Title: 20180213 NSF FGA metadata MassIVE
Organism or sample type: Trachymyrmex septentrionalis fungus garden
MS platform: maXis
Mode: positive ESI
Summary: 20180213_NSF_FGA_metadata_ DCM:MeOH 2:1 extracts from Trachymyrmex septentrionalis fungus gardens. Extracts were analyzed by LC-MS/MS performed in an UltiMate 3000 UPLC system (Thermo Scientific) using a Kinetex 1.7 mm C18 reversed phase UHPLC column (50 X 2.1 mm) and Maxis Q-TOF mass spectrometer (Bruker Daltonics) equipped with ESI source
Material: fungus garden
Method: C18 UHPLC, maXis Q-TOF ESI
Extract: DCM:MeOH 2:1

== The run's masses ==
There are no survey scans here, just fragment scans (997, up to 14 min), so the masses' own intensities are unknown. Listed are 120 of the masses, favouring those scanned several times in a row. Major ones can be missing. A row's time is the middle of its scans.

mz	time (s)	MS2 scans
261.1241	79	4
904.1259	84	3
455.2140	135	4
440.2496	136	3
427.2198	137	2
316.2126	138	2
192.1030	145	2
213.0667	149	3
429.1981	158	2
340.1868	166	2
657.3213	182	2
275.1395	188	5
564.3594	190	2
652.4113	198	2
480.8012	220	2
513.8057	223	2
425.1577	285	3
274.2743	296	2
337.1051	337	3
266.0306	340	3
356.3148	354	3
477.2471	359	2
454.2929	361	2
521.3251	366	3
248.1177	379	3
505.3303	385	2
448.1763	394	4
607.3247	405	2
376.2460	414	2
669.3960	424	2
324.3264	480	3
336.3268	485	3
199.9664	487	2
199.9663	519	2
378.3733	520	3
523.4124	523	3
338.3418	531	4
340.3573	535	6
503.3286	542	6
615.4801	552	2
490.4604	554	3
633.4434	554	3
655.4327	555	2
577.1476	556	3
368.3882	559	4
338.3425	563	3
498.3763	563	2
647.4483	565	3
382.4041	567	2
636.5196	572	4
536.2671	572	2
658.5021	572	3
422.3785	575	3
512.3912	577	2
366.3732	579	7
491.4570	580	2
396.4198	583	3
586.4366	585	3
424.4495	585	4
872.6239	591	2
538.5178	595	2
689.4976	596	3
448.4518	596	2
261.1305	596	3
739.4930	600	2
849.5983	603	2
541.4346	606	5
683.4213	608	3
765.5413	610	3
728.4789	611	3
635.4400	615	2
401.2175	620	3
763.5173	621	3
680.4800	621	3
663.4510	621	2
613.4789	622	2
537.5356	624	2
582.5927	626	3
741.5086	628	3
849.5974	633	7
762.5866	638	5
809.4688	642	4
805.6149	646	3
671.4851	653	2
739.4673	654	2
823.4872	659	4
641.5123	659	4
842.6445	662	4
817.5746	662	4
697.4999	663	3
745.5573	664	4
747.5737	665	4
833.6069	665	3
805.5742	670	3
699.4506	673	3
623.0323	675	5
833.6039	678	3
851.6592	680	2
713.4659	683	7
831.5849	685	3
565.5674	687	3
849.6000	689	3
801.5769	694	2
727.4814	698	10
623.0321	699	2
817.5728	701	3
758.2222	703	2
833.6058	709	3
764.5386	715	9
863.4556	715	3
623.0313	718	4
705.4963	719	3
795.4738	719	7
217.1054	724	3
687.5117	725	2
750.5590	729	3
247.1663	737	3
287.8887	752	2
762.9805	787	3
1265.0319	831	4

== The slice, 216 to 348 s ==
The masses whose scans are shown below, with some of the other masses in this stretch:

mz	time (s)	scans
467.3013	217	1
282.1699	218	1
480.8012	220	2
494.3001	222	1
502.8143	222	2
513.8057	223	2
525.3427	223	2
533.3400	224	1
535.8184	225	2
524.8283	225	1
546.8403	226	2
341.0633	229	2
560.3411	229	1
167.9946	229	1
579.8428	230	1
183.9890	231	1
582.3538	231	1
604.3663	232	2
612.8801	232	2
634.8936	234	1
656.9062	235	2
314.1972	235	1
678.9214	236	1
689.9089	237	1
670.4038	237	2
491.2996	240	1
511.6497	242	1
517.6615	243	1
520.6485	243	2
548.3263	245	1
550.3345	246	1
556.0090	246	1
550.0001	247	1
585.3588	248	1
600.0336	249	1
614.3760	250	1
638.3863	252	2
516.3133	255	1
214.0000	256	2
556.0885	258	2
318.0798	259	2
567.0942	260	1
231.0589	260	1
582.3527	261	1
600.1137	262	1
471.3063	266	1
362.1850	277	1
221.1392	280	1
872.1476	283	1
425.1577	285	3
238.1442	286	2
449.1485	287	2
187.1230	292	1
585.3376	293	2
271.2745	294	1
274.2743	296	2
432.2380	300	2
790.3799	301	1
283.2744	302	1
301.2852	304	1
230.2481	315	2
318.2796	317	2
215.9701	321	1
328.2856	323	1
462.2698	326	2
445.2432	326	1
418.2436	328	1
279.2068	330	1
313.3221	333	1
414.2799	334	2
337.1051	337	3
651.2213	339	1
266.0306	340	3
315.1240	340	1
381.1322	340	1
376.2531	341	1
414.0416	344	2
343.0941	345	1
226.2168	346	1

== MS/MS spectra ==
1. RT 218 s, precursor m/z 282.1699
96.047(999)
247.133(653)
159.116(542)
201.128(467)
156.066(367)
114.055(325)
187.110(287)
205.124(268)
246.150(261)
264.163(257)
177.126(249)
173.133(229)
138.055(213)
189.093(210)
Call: Likely formula C15H23NO4 ([M+H]+, ion C15H24NO4+). (p = 0.85).
Chance of each structure for C15H23NO4 [M+H]+:
  CC1CC(=CCC(CC(N)=O)CC(=O)O)C(=O)C(C)C1 0.08
  Cycloheximide, CC1CC(C)C(=O)C(C(O)CC2CC(=O)NC(=O)C2)C1 0.05
  something else 0.87
Fragment ions:
  114.055: C5H8NO2+
  138.055: C7H8NO2+
  156.066: C7H10NO3+
  159.116: C12H15+
  173.133: C13H17+
  177.126: C12H17O+
  187.110: C13H15O+
  201.128: C14H17O+
  246.150: C15H20NO2+ loss of 2 H2O
  247.133: C15H19O3+ loss of H2O + NH3

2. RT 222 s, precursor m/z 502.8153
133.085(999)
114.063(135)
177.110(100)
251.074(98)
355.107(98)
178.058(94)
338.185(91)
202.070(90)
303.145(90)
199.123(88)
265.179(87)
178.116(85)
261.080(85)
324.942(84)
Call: No confident match or formula.

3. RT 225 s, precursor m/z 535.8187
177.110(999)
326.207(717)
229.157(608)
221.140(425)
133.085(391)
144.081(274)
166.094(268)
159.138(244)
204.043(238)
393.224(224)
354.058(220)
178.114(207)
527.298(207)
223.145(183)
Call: Low-mass fragments fit 159.138 C9H19O2+, 144.081 C10H10N+.

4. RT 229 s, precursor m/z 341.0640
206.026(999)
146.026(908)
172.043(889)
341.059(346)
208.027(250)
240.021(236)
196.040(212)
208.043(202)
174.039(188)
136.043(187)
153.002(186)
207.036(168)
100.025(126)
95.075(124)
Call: Likely formula C14H16N2O4S2 ([M+H]+, ion C14H17N2O4S2+). This scan alone may not settle the call. (p = 0.75).
Fragment ions:
  136.043: C4H10NO2S+
  146.026: C5H8NO2S+
  172.043: C7H10NO2S+
  174.039: C7H12NS2+
  206.026: C10H8NO2S+
  208.043: C10H10NO2S+
  341.059: precursor

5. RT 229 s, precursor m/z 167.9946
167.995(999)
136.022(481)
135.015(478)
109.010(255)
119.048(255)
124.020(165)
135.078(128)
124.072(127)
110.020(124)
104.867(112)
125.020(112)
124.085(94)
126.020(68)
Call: The ion is C7H6NS2+. This scan alone may not settle the call.

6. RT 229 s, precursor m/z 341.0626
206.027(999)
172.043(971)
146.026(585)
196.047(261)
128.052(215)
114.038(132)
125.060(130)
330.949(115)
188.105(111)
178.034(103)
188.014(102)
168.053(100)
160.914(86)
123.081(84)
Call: Likely formula C14H16N2O4S2 ([M+H]+, ion C14H17N2O4S2+). (p = 0.81).
Fragment ions:
  123.081: C8H11O+
  125.060: C7H9O2+
  128.052: C6H10NS+
  146.026: C5H8NO2S+
  172.043: C7H10NO2S+
  178.034: C6H12NOS2+
  188.014: C10H6NOS+
  206.027: C10H8NO2S+

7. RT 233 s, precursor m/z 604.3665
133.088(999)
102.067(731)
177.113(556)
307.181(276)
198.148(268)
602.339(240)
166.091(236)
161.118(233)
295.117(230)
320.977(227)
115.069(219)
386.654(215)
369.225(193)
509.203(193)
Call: Tentative composition C30H54NO11+.

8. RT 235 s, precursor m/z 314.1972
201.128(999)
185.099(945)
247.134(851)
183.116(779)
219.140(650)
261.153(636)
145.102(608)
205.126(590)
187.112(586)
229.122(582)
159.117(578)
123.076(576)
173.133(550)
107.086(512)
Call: Tentative composition C16H28NO5+. (p = 0.57).
Fragment ions:
  107.086: C8H11+
  145.102: C11H13+
  159.117: C12H15+
  173.133: C13H17+
  183.116: C14H15+
  187.112: C13H15O+
  201.128: C14H17O+
  229.122: C15H17O2+
  247.134: C15H19O3+

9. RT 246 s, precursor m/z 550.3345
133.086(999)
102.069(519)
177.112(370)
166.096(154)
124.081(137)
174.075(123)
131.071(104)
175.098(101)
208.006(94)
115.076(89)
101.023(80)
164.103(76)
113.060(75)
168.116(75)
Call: Low-mass fragments fit 115.076 C6H11O2+, 101.023 C4H5O3+.

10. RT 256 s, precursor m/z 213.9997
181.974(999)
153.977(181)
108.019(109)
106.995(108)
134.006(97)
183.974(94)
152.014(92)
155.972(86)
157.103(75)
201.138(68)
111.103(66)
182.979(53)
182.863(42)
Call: Tentative composition C8H8NO2S2+. This scan alone may not settle the call.

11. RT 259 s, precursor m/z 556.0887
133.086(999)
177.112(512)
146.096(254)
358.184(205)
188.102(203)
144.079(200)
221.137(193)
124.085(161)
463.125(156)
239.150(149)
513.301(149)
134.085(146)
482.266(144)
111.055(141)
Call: Unknown.

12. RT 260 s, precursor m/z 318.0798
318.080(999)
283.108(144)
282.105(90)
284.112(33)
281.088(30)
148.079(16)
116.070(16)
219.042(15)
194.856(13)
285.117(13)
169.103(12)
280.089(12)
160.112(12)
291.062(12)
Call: Tentative composition C19H13ClN3+.

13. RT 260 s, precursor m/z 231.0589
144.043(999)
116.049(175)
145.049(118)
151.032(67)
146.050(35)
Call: [M+H]+ of C12H10N2OS; best candidate, uncertain: 3-(4,5-dihydro-1,3-thiazole-2-carbonyl)-1H-indole, O=C(C1=NCCS1)c1c[nH]c2ccccc12. (p = 0.54). Class: Indoles and derivatives.
Chance of each structure for C12H10N2OS [M+H]+:
  3-(4,5-dihydro-1,3-thiazole-2-carbonyl)-1H-indole, O=C(C1=NCCS1)c1c[nH]c2ccccc12 0.54
  something else 0.46
Fragment ions:
  116.049: C8H6N+
  144.043: C9H6NO+ loss of C3H5NS
  151.032: C7H7N2S+ loss of C5H4O

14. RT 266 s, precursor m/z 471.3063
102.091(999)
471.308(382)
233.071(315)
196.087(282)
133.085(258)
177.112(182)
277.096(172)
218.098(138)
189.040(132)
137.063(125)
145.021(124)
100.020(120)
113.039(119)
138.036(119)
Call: Likely formula C24H42N2O7 ([M+H]+, ion C24H43N2O7+). This scan alone may not settle the call. (p = 0.74).
Fragment ions:
  102.091: C5H12NO+
  113.039: C9H5+
  189.040: C7H9O6+
  218.098: C16H12N+
  471.308: precursor

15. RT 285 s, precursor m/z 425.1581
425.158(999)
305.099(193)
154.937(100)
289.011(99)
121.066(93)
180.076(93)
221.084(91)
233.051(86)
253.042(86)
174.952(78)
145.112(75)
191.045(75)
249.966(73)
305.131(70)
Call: Low-mass fragments fit 121.066 C8H9O+.

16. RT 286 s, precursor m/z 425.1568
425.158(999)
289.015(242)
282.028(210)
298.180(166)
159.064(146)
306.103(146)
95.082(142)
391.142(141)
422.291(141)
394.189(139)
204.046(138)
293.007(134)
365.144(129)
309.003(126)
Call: Tentative composition C22H26NaO7+.

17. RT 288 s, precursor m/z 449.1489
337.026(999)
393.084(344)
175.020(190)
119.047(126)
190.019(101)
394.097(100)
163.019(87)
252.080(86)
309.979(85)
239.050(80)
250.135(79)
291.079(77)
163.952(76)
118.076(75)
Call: Ranked ion formulas (unconfirmed): C20H25N4O6S+ 0.09. Mass differences fit C4H8 to 393.084.

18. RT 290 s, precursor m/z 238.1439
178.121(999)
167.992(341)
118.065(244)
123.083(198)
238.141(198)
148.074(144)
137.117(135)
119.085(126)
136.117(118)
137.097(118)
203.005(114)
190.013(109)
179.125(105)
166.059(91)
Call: Tentative composition C13H20NO3+. (p = 0.79).
Fragment ions:
  118.065: C8H8N+
  119.085: C9H11+
  137.097: C9H13O+
  148.074: C9H10NO+ loss of C4H10O2
  178.121: C11H16NO+ loss of C2H4O2
  238.141: precursor

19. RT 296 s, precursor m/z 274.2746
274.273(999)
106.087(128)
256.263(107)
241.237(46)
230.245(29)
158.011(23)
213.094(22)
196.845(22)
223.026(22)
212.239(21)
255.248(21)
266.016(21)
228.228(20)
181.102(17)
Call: The ion is C16H36NO2+.

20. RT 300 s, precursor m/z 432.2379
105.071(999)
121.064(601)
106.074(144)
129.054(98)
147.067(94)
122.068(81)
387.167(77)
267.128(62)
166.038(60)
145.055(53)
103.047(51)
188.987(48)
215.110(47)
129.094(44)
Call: Likely formula C24H30O6 ([M+NH4]+, ion C24H34NO6+). (p = 0.94).
Fragment ions:
  105.071: C8H9+
  121.064: C8H9O+
  129.054: C6H9O3+

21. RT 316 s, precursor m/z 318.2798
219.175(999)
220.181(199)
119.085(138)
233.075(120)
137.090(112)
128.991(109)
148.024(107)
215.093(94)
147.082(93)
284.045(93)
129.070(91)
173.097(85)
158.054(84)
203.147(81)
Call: Tentative composition C21H36NO+. (p = 0.83).
Fragment ions:
  119.085: C9H11+
  129.070: C10H9+
  173.097: C12H13O+
  219.175: C15H23O+ loss of C6H13N

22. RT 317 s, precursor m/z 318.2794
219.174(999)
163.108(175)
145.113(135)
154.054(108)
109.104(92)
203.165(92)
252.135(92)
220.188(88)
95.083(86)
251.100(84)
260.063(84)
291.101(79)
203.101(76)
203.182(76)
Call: Tentative composition C21H36NO+. (p = 0.86).
Fragment ions:
  219.174: C15H23O+ loss of C6H13N

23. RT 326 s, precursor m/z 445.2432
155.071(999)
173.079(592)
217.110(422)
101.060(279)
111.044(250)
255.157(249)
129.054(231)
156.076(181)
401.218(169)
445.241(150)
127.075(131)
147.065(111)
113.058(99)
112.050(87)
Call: Ranked ion formulas (unconfirmed): C23H33N4O5+ 0.08.

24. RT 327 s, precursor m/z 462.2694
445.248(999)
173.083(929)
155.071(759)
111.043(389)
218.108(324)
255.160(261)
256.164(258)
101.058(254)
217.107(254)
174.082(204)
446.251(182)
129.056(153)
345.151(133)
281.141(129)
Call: Tentative composition C22H40NO9+. (p = 0.65).
Fragment ions:
  101.058: C5H9O2+
  111.043: C6H7O2+
  155.071: C8H11O3+
  217.107: C10H17O5+
  255.160: C14H23O4+
  345.151: C16H25O8+

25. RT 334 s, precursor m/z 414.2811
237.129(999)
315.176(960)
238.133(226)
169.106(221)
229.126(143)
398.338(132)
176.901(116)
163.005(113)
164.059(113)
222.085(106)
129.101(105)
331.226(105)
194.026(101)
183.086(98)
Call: Tentative composition C29H36NO+. This scan alone may not settle the call.

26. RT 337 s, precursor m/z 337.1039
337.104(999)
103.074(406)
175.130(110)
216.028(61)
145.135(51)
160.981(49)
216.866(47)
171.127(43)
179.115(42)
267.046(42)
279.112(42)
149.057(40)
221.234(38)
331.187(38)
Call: The ion is C18H18NaO5+. Another ion of the same compound would help confirm this.

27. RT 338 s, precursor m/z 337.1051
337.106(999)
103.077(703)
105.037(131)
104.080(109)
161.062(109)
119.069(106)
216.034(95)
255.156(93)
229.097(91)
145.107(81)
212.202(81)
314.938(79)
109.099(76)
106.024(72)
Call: The ion is C18H18NaO5+. Another ion of the same compound would help confirm this.

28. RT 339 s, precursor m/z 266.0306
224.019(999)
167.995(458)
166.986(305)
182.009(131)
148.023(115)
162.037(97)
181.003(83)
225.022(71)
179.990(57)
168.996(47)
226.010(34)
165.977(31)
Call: Likely 3-(1,3-Benzothiazol-2-ylthio)pentane-2,4-dione, CC(=O)C(Sc1nc2ccccc2s1)C(C)=O (C12H11NO2S2, [M+H]+). (p = 0.74).
Chance of each structure for C12H11NO2S2 [M+H]+:
  3-(1,3-Benzothiazol-2-ylthio)pentane-2,4-dione, CC(=O)C(Sc1nc2ccccc2s1)C(C)=O 0.74
  something else 0.26
Fragment ions:
  162.037: C9H8NS+
  182.009: C8H8NS2+ loss of C4H4O2
  224.019: C10H10NOS2+ loss of C2H2O

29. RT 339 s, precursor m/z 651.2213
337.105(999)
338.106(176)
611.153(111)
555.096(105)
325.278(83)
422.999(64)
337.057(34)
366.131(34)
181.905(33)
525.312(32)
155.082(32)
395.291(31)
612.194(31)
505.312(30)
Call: [2M+Na]+ of C18H18O5; best candidate, uncertain: Diethylene glycol dibenzoate, O=C(OCCOCCOC(=O)c1ccccc1)c1ccccc1. Another ion of the same compound would help confirm this. (p = 0.66)

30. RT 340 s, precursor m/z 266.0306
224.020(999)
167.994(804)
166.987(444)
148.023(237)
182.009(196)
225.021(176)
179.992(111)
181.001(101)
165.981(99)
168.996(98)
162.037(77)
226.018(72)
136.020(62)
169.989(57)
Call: [M+H]+ of C12H11NO2S2; best candidate, uncertain: 3-(1,3-Benzothiazol-2-ylthio)pentane-2,4-dione, CC(=O)C(Sc1nc2ccccc2s1)C(C)=O. This scan alone may not settle the call. (p = 0.69).
Chance of each structure for C12H11NO2S2 [M+H]+:
  3-(1,3-Benzothiazol-2-ylthio)pentane-2,4-dione, CC(=O)C(Sc1nc2ccccc2s1)C(C)=O 0.69
  something else 0.31
Fragment ions:
  136.020: C7H6NS+
  162.037: C9H8NS+
  167.994: C7H6NS2+ loss of C5H6O2
  179.992: C8H6NS2+ loss of C4H6O2
  182.009: C8H8NS2+ loss of C4H4O2
  224.020: C10H10NOS2+ loss of C2H2O

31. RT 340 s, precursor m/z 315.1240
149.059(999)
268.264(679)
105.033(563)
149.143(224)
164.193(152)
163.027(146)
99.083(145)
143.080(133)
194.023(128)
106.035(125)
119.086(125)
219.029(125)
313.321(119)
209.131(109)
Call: Elutes with scan 29, and together they fit one molecule, C18H18O5, as [2M+Na]+ there and [M+H]+ here. [M+H]+ of C18H18O5; a weak lead is Diethylene glycol dibenzoate, O=C(OCCOCCOC(=O)c1ccccc1)c1ccccc1 or something close to it. (p = 0.65).
Chance of each structure for C18H18O5 [M+H]+:
  Diethylene glycol dibenzoate, O=C(OCCOCCOC(=O)c1ccccc1)c1ccccc1 0.43
  something else 0.57
Fragment ions:
  105.033: C7H5O+
  119.086: C9H11+
  149.059: C9H9O2+
  209.131: C16H17+
  219.029: C11H7O5+ loss of C7H12

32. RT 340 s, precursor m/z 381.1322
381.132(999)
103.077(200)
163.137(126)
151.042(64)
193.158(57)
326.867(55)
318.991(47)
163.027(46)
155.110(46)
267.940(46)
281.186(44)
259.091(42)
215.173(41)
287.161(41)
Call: Tentative composition C20H22NaO6+. This scan alone may not settle the call.

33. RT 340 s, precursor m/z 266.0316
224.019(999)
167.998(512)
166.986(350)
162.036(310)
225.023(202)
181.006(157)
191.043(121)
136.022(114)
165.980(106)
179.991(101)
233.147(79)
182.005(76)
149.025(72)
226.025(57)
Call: [M+H]+ of C12H11NO2S2; best candidate, uncertain: 3-(1,3-Benzothiazol-2-ylthio)pentane-2,4-dione, CC(=O)C(Sc1nc2ccccc2s1)C(C)=O. This scan alone may not settle the call. (p = 0.69).
Chance of each structure for C12H11NO2S2 [M+H]+:
  3-(1,3-Benzothiazol-2-ylthio)pentane-2,4-dione, CC(=O)C(Sc1nc2ccccc2s1)C(C)=O 0.69
  something else 0.31
Fragment ions:
  136.022: C7H6NS+
  162.036: C9H8NS+
  224.019: C10H10NOS2+ loss of C2H2O

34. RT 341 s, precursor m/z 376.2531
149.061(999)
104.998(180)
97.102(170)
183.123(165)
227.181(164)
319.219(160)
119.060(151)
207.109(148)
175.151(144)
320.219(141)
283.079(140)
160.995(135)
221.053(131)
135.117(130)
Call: Low-mass fragments fit 135.117 C10H15+, 97.102 C7H13+.

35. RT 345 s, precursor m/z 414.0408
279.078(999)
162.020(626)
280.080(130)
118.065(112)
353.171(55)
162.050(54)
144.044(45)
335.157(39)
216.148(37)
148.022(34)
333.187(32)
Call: Ranked ion formulas (unconfirmed): C15H16N3O7S2+ 0.21. Low-mass fragments fit 118.065 C8H8N+.

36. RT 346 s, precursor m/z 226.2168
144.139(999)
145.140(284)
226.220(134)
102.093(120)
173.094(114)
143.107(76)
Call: Likely formula C14H27NO ([M+H]+, ion C14H28NO+). (p = 0.84).
Chance of each structure for C14H27NO [M+H]+:
  N-(cyclopentylmethyl)octanamide, CCCCCCCC(=O)NCC1CCCC1 0.14
  N-cyclohexyloctanamide, CCCCCCCC(=O)NC1CCCCC1 0.08
  something else 0.78
Fragment ions:
  144.139: C8H18NO+ loss of C6H10

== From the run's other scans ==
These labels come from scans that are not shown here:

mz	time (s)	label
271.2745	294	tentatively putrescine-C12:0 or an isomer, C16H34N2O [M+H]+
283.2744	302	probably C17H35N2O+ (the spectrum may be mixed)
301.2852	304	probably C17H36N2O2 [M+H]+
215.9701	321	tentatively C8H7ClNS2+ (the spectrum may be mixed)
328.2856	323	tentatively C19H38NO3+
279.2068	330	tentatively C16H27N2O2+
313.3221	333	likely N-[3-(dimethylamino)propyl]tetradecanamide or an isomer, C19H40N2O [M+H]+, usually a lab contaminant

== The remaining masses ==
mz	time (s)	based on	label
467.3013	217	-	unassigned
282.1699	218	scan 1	probably C15H23NO4 [M+H]+
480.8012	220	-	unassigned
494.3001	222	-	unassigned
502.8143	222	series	likely an ethoxylated polymer, in a series 44.026 Da apart in neutral mass
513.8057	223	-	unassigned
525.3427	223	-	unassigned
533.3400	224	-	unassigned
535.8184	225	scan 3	unassigned
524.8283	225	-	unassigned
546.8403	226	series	likely an ethoxylated polymer, in a series 44.026 Da apart in neutral mass
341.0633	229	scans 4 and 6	probably C14H16N2O4S2 [M+H]+
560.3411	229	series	likely an ethoxylated polymer, in a series 44.026 Da apart in neutral mass
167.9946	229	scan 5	probably C7H6NS2+
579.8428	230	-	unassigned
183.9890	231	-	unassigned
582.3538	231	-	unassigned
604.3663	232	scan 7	tentatively C30H54NO11+, in a PEG-type series, so probably a contaminant
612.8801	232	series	likely an ethoxylated polymer, in a series 44.026 Da apart in neutral mass
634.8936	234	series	likely an ethoxylated polymer, in a series 44.026 Da apart in neutral mass
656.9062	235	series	likely an ethoxylated polymer, in a series 44.026 Da apart in neutral mass
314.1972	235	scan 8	tentatively C16H28NO5+
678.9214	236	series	likely an ethoxylated polymer, in a series 44.026 Da apart in neutral mass
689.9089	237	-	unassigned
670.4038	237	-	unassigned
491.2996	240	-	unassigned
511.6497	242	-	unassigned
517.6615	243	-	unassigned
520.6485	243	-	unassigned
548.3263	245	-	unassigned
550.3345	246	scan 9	unassigned
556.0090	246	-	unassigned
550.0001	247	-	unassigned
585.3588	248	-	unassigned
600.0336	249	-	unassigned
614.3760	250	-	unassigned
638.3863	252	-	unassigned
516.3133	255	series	likely an ethoxylated polymer, in a series 44.026 Da apart in neutral mass
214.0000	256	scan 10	tentatively C8H8NO2S2+
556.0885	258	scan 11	unassigned
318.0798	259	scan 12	tentatively C19H13ClN3+
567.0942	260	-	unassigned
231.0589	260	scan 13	tentatively 3-(4,5-dihydro-1,3-thiazole-2-carbonyl)-1H-indole, C12H10N2OS [M+H]+
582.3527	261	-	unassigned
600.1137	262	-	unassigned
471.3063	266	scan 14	probably C24H42N2O7 [M+H]+
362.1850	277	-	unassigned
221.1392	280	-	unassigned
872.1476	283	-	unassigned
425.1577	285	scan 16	tentatively C22H26NaO7+
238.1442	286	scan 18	tentatively C13H20NO3+
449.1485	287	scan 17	unassigned
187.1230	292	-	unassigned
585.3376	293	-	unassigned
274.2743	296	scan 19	probably C16H36NO2+
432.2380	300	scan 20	probably C24H30O6 [M+NH4]+
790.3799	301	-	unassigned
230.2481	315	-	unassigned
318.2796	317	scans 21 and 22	tentatively C21H36NO+
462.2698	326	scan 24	tentatively C22H40NO9+
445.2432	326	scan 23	unassigned
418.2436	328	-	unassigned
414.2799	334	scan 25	tentatively C29H36NO+
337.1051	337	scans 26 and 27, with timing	probably [M+Na]+ of the molecule that gives 315.1240 (tentatively Diethylene glycol dibenzoate or an isomer), usually a lab contaminant
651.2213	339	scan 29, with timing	probably [2M+Na]+ of the molecule that gives 315.1240 (tentatively Diethylene glycol dibenzoate or an isomer), usually a lab contaminant
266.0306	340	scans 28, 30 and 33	likely 3-(1,3-Benzothiazol-2-ylthio)pentane-2,4-dione, C12H11NO2S2 [M+H]+, usually a lab contaminant
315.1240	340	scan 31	tentatively Diethylene glycol dibenzoate or an isomer, C18H18O5 [M+H]+, usually a lab contaminant
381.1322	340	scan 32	tentatively C20H22NaO6+
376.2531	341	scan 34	unassigned
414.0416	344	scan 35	unassigned
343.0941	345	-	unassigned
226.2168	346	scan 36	probably C14H27NO [M+H]+

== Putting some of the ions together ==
- At 340 s, 3 masses probably come from one molecule, tentatively Diethylene glycol dibenzoate or an isomer (C18H18O5), usually a lab contaminant: 315.1240 [M+H]+, 337.1051 [M+Na]+ and 651.2213 [2M+Na]+.